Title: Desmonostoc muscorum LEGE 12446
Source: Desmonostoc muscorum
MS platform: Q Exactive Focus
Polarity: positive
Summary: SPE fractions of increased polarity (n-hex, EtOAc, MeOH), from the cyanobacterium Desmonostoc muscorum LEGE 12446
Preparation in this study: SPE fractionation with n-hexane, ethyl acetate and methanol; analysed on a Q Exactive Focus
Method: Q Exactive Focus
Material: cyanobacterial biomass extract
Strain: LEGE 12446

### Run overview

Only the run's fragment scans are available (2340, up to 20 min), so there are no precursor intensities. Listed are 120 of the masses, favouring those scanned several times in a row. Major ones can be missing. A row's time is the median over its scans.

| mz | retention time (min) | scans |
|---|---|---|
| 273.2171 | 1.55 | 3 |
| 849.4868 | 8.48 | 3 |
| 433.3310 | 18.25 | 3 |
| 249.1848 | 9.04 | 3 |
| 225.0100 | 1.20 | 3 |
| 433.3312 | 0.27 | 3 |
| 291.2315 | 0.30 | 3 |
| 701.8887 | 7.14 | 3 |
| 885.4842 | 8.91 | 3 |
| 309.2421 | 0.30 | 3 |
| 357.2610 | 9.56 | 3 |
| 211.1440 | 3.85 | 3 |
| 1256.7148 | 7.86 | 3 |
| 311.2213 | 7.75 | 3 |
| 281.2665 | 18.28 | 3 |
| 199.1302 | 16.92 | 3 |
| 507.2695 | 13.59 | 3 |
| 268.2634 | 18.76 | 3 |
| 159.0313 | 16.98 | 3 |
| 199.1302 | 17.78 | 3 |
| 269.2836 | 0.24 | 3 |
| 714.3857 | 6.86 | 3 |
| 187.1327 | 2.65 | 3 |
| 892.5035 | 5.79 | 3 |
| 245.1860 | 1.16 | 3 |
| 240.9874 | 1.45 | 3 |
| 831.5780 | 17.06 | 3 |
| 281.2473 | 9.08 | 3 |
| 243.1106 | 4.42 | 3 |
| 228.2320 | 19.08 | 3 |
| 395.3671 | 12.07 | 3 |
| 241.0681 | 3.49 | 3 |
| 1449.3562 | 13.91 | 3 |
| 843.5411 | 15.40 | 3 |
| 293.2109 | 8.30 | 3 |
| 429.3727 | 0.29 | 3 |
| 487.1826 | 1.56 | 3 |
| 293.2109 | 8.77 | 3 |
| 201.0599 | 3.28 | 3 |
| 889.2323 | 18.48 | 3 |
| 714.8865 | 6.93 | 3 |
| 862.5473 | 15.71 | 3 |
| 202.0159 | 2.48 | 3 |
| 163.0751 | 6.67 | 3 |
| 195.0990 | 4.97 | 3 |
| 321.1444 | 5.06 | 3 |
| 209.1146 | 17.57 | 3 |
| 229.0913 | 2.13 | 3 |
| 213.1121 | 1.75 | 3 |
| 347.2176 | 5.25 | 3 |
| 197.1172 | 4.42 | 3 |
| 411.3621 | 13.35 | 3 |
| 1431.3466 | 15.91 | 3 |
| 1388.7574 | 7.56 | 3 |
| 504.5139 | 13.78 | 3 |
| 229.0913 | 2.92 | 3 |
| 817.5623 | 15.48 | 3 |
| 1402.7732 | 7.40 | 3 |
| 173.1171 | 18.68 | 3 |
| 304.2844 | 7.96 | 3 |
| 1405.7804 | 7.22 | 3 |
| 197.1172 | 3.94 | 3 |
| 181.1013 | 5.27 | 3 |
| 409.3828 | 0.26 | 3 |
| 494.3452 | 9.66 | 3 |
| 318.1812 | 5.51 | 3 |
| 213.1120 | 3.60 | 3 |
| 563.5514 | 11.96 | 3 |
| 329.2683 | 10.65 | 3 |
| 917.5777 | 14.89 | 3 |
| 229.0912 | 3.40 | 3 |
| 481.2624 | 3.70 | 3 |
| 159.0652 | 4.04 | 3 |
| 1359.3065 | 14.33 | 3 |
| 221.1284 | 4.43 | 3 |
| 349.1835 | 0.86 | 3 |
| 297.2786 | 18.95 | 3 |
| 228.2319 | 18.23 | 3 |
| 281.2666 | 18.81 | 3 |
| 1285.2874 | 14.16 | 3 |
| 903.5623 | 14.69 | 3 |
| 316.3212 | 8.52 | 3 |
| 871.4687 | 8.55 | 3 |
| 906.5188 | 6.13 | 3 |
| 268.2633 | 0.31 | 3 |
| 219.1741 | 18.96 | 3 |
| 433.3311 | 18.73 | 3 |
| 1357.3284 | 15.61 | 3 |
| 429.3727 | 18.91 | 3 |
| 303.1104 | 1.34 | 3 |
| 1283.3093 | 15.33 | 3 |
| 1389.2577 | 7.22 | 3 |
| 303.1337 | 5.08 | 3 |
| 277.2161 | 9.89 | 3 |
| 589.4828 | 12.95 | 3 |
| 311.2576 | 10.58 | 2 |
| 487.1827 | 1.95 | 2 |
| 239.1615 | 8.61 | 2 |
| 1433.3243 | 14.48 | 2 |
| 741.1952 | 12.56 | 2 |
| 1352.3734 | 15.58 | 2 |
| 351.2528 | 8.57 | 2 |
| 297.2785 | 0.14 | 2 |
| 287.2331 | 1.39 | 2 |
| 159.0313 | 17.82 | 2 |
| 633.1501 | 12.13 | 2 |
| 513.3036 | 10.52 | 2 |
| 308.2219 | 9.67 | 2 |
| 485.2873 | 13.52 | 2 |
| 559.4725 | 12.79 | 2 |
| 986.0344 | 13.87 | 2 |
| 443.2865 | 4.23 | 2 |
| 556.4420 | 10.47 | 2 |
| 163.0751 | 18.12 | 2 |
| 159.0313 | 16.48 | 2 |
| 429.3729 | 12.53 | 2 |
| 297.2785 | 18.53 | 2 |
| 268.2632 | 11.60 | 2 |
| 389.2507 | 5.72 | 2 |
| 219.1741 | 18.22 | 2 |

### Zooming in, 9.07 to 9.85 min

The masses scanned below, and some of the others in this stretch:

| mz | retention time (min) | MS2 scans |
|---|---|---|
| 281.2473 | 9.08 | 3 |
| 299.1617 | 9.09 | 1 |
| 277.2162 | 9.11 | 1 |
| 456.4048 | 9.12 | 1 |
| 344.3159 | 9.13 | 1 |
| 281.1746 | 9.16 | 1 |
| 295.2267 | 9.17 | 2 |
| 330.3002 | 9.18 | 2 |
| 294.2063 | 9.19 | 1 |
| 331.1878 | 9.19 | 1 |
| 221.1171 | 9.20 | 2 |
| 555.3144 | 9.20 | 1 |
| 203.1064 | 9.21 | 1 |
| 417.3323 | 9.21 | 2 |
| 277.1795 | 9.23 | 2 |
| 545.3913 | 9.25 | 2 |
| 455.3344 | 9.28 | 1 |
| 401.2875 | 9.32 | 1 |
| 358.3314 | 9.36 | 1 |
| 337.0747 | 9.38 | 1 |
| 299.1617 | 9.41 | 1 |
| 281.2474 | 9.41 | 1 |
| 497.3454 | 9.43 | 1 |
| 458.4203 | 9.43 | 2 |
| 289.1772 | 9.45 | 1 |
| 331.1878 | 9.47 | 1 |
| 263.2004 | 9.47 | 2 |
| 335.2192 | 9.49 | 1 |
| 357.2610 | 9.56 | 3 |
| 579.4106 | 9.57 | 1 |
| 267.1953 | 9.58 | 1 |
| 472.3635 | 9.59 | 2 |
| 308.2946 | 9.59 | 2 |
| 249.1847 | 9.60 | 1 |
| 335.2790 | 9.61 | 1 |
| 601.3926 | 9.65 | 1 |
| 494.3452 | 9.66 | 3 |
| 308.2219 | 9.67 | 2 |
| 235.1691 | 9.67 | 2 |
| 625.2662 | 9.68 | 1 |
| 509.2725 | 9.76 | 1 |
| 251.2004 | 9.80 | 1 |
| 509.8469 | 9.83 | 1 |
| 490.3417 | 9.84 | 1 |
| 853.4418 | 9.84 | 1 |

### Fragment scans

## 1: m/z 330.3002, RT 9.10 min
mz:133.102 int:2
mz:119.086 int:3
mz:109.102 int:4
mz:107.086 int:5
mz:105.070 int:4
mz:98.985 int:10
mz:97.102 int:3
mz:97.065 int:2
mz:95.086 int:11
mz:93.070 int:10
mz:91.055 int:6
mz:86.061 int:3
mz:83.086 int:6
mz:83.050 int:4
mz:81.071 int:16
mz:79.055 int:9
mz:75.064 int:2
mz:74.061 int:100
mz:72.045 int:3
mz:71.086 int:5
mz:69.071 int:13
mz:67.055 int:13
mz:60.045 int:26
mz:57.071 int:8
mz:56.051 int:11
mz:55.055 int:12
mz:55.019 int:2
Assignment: The ion is C19H40NO3+.
Peak formulas, by exact mass: 107.086 = C8H11+; 105.070 = C8H9+; 95.086 = C7H11+; 93.070 = C7H9+; 91.055 = C7H7+; 83.086 = C6H11+; 83.050 = C5H7O+; 81.071 = C6H9+; 79.055 = C6H7+; 74.061 = C3H8NO+; 71.086 = C5H11+; 69.071 = C5H9+; 67.055 = C5H7+; 60.045 = C2H6NO+; 57.071 = C4H9+; 56.051 = C3H6N+; 55.055 = C4H7+

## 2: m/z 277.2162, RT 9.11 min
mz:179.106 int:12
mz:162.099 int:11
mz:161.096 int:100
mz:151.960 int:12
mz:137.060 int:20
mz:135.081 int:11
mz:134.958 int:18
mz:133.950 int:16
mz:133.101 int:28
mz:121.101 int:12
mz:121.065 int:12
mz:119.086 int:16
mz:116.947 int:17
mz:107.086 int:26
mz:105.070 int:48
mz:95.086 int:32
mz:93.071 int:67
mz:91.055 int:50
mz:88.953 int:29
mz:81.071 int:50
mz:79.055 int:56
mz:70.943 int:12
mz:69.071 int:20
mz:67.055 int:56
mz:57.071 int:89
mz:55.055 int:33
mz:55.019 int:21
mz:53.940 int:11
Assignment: The ion is C18H29O2+.
Peak formulas, by exact mass: 137.060 = C8H9O2+; 135.081 = C9H11O+; 133.101 = C10H13+; 121.101 = C9H13+; 121.065 = C8H9O+; 119.086 = C9H11+; 107.086 = C8H11+; 105.070 = C8H9+; 95.086 = C7H11+; 93.071 = C7H9+; 91.055 = C7H7+; 81.071 = C6H9+; 79.055 = C6H7+; 69.071 = C5H9+; 67.055 = C5H7+; 57.071 = C4H9+; 55.055 = C4H7+; 55.019 = C3H3O+

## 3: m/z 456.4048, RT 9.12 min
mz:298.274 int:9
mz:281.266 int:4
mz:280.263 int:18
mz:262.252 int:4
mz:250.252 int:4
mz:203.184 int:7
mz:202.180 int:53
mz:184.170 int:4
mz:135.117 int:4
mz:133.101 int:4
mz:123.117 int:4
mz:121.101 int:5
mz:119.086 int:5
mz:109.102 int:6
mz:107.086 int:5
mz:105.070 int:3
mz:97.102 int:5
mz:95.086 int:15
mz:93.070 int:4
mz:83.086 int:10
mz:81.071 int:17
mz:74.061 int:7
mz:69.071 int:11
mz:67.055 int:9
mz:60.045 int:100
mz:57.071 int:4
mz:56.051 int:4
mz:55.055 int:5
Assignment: Small ions: 109.102 C8H13+, 107.086 C8H11+, 95.086 C7H11+, 83.086 C6H11+, 81.071 C6H9+, 74.061 C3H8NO+, 69.071 C5H9+. No confident formula. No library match.

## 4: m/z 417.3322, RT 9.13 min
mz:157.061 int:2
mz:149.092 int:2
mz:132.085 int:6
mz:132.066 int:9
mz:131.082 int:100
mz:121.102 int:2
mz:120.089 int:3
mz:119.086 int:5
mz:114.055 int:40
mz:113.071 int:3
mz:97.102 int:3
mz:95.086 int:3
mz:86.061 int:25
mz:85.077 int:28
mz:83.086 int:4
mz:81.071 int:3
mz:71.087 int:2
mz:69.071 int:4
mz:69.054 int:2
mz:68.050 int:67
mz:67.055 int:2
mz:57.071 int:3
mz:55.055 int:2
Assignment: Small ions: 114.055 C5H8NO2+, 86.061 C4H8NO+, 85.077 C4H9N2+. No confident formula. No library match.

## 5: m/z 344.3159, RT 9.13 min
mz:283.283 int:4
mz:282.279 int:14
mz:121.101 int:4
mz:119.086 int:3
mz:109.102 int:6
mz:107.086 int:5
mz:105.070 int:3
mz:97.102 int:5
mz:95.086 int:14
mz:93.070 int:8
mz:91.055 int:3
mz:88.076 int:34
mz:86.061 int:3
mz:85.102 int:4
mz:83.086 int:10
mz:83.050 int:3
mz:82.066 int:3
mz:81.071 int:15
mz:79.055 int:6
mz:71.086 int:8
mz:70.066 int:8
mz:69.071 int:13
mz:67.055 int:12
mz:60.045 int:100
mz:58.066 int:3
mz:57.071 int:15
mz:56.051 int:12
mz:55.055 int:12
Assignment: C20H42NO3+; most likely C20H41NO3 as [M+H]+. No structure assigned.
Peak formulas, by exact mass: 109.102 = C8H13+; 107.086 = C8H11+; 97.102 = C7H13+; 95.086 = C7H11+; 93.070 = C7H9+; 88.076 = C4H10NO+; 85.102 = C6H13+; 83.086 = C6H11+; 81.071 = C6H9+; 79.055 = C6H7+; 71.086 = C5H11+; 70.066 = C4H8N+; 69.071 = C5H9+; 67.055 = C5H7+; 60.045 = C2H6NO+; 57.071 = C4H9+; 56.051 = C3H6N+; 55.055 = C4H7+
Structure candidates for C20H41NO3 [M+H]+, most likely first: 4-(hydroxymethyl)-2-methyl-6-tetradecyl-1,3-oxazinan-5-ol, CCCCCCCCCCCCCCC1OC(C)NC(CO)C1O: 0.18; other: 0.82

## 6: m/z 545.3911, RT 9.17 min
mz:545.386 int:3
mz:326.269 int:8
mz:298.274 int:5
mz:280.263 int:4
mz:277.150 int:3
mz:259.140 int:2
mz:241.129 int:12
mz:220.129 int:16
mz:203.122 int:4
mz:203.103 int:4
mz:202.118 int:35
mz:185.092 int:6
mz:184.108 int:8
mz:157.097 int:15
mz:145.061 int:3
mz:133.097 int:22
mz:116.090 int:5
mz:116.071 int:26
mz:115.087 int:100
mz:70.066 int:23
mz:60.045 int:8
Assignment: Small ions: 116.071 C5H10NO2+, 115.087 C5H11N2O+, 70.066 C4H8N+. No confident formula. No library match.

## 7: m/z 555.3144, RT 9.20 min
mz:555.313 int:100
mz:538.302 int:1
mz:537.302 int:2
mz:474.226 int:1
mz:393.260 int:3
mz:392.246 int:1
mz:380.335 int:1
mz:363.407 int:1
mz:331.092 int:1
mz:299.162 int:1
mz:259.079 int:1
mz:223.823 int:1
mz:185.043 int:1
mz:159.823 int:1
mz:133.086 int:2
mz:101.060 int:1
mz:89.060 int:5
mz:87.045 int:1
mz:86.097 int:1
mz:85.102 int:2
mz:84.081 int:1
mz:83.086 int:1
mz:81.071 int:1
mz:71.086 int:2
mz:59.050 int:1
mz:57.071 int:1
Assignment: Small ions: 101.060 C5H9O2+, 89.060 C4H9O2+, 87.045 C4H7O2+, 86.097 C5H12N+, 85.102 C6H13+, 84.081 C5H10N+, 83.086 C6H11+, 81.071 C6H9+, 71.086 C5H11+, 59.050 C3H7O+. No confident formula. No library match.

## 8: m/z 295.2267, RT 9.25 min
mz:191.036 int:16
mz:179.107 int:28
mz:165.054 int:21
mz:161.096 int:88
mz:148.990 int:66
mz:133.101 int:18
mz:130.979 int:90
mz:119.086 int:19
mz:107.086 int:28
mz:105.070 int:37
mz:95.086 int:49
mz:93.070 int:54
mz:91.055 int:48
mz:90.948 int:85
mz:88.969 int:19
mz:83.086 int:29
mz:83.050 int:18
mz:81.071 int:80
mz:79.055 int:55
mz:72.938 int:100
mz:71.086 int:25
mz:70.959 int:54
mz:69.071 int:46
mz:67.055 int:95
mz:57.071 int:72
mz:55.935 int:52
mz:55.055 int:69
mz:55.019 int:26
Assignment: Small ions: 119.086 C9H11+, 107.086 C8H11+, 105.070 C8H9+, 95.086 C7H11+, 93.070 C7H9+, 91.055 C7H7+, 83.086 C6H11+, 83.050 C5H7O+, 81.071 C6H9+, 79.055 C6H7+, 71.086 C5H11+, 69.071 C5H9+. No confident formula. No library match.

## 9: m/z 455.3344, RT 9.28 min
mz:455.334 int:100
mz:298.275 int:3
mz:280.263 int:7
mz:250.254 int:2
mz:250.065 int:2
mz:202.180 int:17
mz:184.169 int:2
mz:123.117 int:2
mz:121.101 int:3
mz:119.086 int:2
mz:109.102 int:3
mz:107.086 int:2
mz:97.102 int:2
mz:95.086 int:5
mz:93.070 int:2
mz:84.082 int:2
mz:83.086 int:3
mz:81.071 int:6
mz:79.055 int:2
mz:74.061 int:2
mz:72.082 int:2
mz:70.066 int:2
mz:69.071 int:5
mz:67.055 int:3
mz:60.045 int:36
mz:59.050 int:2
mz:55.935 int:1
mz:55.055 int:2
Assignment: Small ions: 123.117 C9H15+, 109.102 C8H13+, 107.086 C8H11+, 95.086 C7H11+, 93.070 C7H9+, 84.082 C5H10N+, 83.086 C6H11+, 81.071 C6H9+, 74.061 C3H8NO+. No confident formula. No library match.

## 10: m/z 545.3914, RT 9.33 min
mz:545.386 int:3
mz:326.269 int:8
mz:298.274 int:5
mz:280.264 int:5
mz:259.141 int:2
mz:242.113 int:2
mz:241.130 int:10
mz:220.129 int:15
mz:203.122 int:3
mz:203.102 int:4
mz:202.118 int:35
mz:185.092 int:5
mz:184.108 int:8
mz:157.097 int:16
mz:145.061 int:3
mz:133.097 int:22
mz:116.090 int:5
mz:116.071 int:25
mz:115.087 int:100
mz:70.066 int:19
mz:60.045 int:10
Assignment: C27H53N4O7+; most likely C27H52N4O7 as [M+H]+. No structure assigned. Class: Polypeptides.
Peak formulas, by exact mass: 241.130 = C9H21O7+; 185.092 = C8H13N2O3+; 133.097 = C5H13N2O2+; 116.071 = C5H10NO2+; 115.087 = C5H11N2O+; 70.066 = C4H8N+; 60.045 = C2H6NO+
Structure candidates for C27H52N4O7 [M+H]+, most likely first: CC(C)CCCCCCCCCCCC(O)CC(=O)NCC(=O)NC(CO)C(=O)NC(CCCN)C(=O)O: 0.16; CCCCCCCCCCCCCCC(O)CC(=O)NCC(=O)NC(CO)C(=O)NC(CCCN)C(=O)O (in silico): 0.11; other: 0.73

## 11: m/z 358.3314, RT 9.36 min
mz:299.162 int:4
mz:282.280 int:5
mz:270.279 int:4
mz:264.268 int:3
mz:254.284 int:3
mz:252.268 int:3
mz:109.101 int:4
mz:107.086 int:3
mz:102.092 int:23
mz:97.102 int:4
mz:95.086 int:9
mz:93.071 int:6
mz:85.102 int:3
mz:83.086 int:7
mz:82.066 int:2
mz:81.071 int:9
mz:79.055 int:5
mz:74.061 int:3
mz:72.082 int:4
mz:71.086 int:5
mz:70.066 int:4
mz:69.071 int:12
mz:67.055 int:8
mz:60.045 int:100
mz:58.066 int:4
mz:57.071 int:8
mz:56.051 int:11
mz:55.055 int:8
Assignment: C21H44NO3+; most likely C21H43NO3 as [M+H]+. No structure assigned.
Peak formulas, by exact mass: 109.101 = C8H13+; 102.092 = C5H12NO+; 97.102 = C7H13+; 95.086 = C7H11+; 93.071 = C7H9+; 83.086 = C6H11+; 81.071 = C6H9+; 79.055 = C6H7+; 71.086 = C5H11+; 69.071 = C5H9+; 67.055 = C5H7+; 60.045 = C2H6NO+; 57.071 = C4H9+; 56.051 = C3H6N+; 55.055 = C4H7+

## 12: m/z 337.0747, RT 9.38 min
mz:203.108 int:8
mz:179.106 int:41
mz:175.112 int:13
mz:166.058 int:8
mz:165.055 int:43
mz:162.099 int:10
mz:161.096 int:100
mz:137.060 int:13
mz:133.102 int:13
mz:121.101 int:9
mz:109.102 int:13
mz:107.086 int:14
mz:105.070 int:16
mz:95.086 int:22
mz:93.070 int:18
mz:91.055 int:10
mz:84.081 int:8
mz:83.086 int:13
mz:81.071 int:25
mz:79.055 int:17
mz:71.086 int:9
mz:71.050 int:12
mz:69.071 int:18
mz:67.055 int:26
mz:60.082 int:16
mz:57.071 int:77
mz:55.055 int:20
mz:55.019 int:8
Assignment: Small ions: 133.102 C10H13+, 109.102 C8H13+, 107.086 C8H11+, 105.070 C8H9+, 95.086 C7H11+, 93.070 C7H9+, 91.055 C7H7+, 84.081 C5H10N+, 83.086 C6H11+, 81.071 C6H9+, 79.055 C6H7+, 71.086 C5H11+, 71.050 C4H7O+, 69.071 C5H9+, 67.055 C5H7+, 60.082 C3H10N+. No confident formula. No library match.

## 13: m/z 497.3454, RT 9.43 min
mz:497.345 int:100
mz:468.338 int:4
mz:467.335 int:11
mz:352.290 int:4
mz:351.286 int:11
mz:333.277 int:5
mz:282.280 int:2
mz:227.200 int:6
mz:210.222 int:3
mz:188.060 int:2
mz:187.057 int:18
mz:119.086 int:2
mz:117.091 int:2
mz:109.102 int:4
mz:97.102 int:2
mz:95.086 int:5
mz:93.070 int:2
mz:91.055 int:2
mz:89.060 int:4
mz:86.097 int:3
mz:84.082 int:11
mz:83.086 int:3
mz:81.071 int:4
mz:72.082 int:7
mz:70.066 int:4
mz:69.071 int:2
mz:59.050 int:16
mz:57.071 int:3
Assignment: Small ions: 117.091 C6H13O2+, 109.102 C8H13+, 97.102 C7H13+, 95.086 C7H11+, 93.070 C7H9+, 91.055 C7H7+, 89.060 C4H9O2+, 86.097 C5H12N+, 84.082 C5H10N+, 83.086 C6H11+, 81.071 C6H9+, 70.066 C4H8N+, 69.071 C5H9+. No confident formula. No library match.

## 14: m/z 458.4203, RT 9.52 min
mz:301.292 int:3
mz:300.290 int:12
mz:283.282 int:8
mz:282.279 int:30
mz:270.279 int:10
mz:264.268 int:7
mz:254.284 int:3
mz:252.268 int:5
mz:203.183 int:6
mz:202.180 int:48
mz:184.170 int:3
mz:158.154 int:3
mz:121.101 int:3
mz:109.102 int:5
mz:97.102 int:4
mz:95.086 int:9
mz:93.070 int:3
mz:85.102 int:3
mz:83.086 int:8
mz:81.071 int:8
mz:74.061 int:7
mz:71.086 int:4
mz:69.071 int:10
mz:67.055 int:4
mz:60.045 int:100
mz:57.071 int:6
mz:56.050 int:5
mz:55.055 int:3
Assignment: A weak lead: Cer 27:0;O3, C27H55NO4, [M+H]+.
Peak formulas, by exact mass: 109.102 = C8H13+; 97.102 = C7H13+; 95.086 = C7H11+; 83.086 = C6H11+; 81.071 = C6H9+; 74.061 = C3H8NO+; 69.071 = C5H9+; 60.045 = C2H6NO+; 57.071 = C4H9+; 56.050 = C3H6N+

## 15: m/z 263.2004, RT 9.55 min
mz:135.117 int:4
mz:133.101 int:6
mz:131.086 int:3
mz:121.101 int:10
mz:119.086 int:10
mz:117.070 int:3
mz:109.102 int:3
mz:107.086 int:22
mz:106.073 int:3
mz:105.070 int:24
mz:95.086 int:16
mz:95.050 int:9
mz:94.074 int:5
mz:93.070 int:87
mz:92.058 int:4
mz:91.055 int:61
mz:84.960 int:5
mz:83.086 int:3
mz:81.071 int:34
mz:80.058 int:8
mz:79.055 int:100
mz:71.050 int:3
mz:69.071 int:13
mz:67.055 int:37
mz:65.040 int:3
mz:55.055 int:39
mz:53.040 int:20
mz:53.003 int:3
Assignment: The ion is C17H27O2+.
Peak formulas, by exact mass: 133.101 = C10H13+; 121.101 = C9H13+; 119.086 = C9H11+; 107.086 = C8H11+; 105.070 = C8H9+; 95.086 = C7H11+; 95.050 = C6H7O+; 93.070 = C7H9+; 91.055 = C7H7+; 81.071 = C6H9+; 79.055 = C6H7+; 69.071 = C5H9+; 67.055 = C5H7+; 55.055 = C4H7+; 53.040 = C4H5+

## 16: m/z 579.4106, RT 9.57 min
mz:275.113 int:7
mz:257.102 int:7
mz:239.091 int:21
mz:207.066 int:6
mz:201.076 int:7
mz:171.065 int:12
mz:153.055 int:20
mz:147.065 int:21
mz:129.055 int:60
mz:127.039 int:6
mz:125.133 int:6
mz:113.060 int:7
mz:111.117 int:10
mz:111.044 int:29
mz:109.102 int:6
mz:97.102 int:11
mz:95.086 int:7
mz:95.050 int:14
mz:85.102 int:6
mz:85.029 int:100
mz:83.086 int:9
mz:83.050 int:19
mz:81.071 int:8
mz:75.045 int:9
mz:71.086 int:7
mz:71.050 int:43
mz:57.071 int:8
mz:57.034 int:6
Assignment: Small ions: 125.133 C9H17+, 113.060 C6H9O2+, 111.117 C8H15+, 111.044 C6H7O2+, 109.102 C8H13+, 97.102 C7H13+, 95.086 C7H11+, 95.050 C6H7O+, 85.102 C6H13+, 85.029 C4H5O2+, 83.086 C6H11+, 83.050 C5H7O+, 81.071 C6H9+, 71.086 C5H11+, 71.050 C4H7O+. No confident formula. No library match.

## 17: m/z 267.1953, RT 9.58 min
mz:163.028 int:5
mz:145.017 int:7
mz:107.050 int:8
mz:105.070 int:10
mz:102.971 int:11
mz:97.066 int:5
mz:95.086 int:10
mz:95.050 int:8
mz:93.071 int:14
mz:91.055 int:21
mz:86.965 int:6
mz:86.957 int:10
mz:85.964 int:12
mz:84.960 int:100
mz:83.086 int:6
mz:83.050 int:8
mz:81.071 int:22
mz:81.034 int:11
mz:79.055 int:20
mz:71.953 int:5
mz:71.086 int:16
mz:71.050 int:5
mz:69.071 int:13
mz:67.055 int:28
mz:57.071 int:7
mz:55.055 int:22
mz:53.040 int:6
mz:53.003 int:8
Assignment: C16H27O3+; most likely C16H26O3 as [M+H]+. No structure assigned.
Peak formulas, by exact mass: 107.050 = C7H7O+; 105.070 = C8H9+; 97.066 = C6H9O+; 95.086 = C7H11+; 95.050 = C6H7O+; 93.071 = C7H9+; 91.055 = C7H7+; 83.086 = C6H11+; 83.050 = C5H7O+; 81.071 = C6H9+; 81.034 = C5H5O+; 79.055 = C6H7+; 71.086 = C5H11+; 71.050 = C4H7O+; 69.071 = C5H9+; 67.055 = C5H7+; 57.071 = C4H9+; 55.055 = C4H7+; 53.040 = C4H5+; 53.003 = C3HO+
Structure candidates for C16H26O3 [M+H]+, most likely first: 5-Pentyl-2-furanheptanoic acid, CCCCCc1ccc(CCCCCCC(=O)O)o1: 0.30; 5-Butyl-2-furanoctanoic acid, CCCCc1ccc(CCCCCCCC(=O)O)o1: 0.04; 5-Hexyl-2-furanhexanoic acid, CCCCCCc1ccc(CCCCCC(=O)O)o1: 0.03; other: 0.63

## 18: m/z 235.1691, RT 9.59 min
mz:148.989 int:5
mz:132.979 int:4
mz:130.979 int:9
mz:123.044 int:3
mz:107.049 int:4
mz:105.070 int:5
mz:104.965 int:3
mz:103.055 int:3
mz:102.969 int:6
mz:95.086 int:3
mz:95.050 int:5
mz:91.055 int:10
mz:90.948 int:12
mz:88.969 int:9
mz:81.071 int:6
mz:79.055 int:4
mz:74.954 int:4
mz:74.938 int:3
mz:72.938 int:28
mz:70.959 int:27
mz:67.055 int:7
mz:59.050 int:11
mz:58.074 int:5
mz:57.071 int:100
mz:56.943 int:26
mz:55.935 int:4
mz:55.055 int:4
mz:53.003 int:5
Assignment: C15H23O2+; most likely C15H22O2 as [M+H]+. No structure assigned.
Peak formulas, by exact mass: 105.070 = C8H9+; 95.050 = C6H7O+; 91.055 = C7H7+; 81.071 = C6H9+; 79.055 = C6H7+; 67.055 = C5H7+; 59.050 = C3H7O+; 57.071 = C4H9+; 53.003 = C3HO+
Structure candidates for C15H22O2 [M+H]+, most likely first: 3,5-Ditert-butyl-4-hydroxybenzaldehyde, CC(C)(C)c1cc(C=O)cc(C(C)(C)C)c1O: 0.23; 3,5-Di-tert-butylsalicylaldehyde, CC(C)(C)c1cc(C=O)c(O)c(C(C)(C)C)c1: 0.12; other: 0.65

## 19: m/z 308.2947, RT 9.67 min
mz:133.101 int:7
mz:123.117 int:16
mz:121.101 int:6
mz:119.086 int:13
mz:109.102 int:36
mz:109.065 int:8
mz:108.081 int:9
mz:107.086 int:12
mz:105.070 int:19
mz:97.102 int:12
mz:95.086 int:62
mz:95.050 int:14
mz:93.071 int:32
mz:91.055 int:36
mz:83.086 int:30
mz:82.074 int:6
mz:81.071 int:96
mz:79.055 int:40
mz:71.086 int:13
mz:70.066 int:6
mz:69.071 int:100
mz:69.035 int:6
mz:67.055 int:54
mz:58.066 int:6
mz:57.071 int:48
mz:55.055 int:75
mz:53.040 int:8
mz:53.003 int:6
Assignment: The ion is C20H38NO+.
Peak formulas, by exact mass: 133.101 = C10H13+; 123.117 = C9H15+; 121.101 = C9H13+; 119.086 = C9H11+; 109.102 = C8H13+; 109.065 = C7H9O+; 108.081 = C7H10N+; 107.086 = C8H11+; 105.070 = C8H9+; 97.102 = C7H13+; 95.086 = C7H11+; 95.050 = C6H7O+; 93.071 = C7H9+; 91.055 = C7H7+; 83.086 = C6H11+; 81.071 = C6H9+; 79.055 = C6H7+; 71.086 = C5H11+; 70.066 = C4H8N+; 69.071 = C5H9+; 69.035 = C4H5O+; 67.055 = C5H7+; 58.066 = C3H8N+; 57.071 = C4H9+; 55.055 = C4H7+; 53.040 = C4H5+; 53.003 = C3HO+

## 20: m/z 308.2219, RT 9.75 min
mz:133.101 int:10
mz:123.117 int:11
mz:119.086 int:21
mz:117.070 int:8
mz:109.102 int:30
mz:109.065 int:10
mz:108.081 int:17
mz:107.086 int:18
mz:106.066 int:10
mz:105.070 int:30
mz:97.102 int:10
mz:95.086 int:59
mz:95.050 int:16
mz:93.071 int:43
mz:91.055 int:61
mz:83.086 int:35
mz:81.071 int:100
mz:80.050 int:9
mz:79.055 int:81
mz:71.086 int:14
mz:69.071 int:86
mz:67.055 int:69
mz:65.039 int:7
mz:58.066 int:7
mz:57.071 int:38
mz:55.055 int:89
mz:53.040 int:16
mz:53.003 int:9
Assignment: The ion is C18H30NO3+.
Peak formulas, by exact mass: 133.101 = C10H13+; 123.117 = C9H15+; 119.086 = C9H11+; 117.070 = C9H9+; 109.102 = C8H13+; 109.065 = C7H9O+; 108.081 = C7H10N+; 107.086 = C8H11+; 106.066 = C7H8N+; 105.070 = C8H9+; 97.102 = C7H13+; 95.086 = C7H11+; 95.050 = C6H7O+; 93.071 = C7H9+; 91.055 = C7H7+; 83.086 = C6H11+; 81.071 = C6H9+; 80.050 = C5H6N+; 79.055 = C6H7+; 71.086 = C5H11+; 69.071 = C5H9+; 67.055 = C5H7+; 65.039 = C5H5+; 58.066 = C3H8N+; 57.071 = C4H9+; 55.055 = C4H7+; 53.040 = C4H5+; 53.003 = C3HO+

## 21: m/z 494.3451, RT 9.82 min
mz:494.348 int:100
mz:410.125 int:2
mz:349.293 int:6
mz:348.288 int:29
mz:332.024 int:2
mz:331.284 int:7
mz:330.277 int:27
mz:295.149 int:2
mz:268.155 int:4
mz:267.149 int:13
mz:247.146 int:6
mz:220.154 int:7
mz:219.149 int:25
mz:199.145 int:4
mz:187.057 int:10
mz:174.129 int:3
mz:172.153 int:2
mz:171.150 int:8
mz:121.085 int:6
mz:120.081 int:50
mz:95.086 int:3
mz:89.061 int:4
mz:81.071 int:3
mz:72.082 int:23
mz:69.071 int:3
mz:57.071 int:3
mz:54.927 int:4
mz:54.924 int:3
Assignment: Small ions: 174.129 C12H16N+, 171.150 C9H19N2O+, 120.081 C8H10N+, 95.086 C7H11+, 89.061 C4H9O2+, 81.071 C6H9+, 72.082 C4H10N+. No confident formula. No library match.

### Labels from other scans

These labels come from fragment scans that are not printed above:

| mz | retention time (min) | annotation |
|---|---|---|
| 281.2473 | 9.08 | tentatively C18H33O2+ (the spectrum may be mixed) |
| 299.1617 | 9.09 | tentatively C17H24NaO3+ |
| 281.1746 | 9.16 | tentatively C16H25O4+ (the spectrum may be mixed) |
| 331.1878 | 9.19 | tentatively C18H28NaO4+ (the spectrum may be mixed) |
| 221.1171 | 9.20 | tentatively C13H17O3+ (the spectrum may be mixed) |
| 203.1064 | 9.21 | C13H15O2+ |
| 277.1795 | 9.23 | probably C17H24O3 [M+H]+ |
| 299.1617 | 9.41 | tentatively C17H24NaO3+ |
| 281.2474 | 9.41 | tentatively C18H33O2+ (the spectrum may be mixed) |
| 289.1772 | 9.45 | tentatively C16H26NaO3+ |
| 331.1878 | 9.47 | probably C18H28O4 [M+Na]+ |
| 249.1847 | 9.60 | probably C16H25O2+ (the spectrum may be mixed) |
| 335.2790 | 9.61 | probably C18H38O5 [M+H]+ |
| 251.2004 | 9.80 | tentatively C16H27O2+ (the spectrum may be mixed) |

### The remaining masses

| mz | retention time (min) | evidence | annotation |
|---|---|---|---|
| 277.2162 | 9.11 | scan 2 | C18H29O2+ |
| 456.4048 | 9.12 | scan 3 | unknown |
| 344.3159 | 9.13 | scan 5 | probably C20H41NO3 [M+H]+ |
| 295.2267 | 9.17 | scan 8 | unknown |
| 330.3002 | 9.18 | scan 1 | C19H40NO3+ |
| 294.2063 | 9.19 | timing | probably [M+NH4]+ of the molecule that gives 277.1795 (C17H24O3) |
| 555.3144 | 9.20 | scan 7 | unknown |
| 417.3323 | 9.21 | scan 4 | unknown |
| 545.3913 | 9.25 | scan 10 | probably C27H52N4O7 [M+H]+ |
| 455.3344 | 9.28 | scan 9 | unknown |
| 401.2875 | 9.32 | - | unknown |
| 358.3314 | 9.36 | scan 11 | probably C21H43NO3 [M+H]+ |
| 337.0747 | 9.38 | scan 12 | unknown |
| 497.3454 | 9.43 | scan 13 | unknown |
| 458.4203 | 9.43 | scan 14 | tentatively Cer 27:0;O3, C27H55NO4 [M+H]+ |
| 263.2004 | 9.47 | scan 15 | C17H27O2+ |
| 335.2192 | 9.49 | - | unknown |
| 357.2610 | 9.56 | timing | probably [M+Na]+ of the molecule that gives 335.2790 (C18H38O5) |
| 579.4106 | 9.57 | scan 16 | unknown |
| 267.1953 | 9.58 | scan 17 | probably C16H26O3 [M+H]+ |
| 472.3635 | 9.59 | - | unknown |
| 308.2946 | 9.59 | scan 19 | C20H38NO+ |
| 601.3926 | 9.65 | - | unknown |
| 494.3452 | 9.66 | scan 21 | unknown |
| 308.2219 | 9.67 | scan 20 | C18H30NO3+ |
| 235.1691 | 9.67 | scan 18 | probably C15H22O2 [M+H]+ |
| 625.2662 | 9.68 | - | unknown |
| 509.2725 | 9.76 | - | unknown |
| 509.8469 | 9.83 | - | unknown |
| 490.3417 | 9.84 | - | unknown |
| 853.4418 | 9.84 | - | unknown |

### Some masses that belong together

- At 9.23 min, 2 masses probably come from one molecule, C17H24O3: 277.1795 [M+H]+ and 294.2063 [M+NH4]+.
- At 9.61 min, 2 masses probably come from one molecule, C18H38O5: 335.2790 [M+H]+ and 357.2610 [M+Na]+.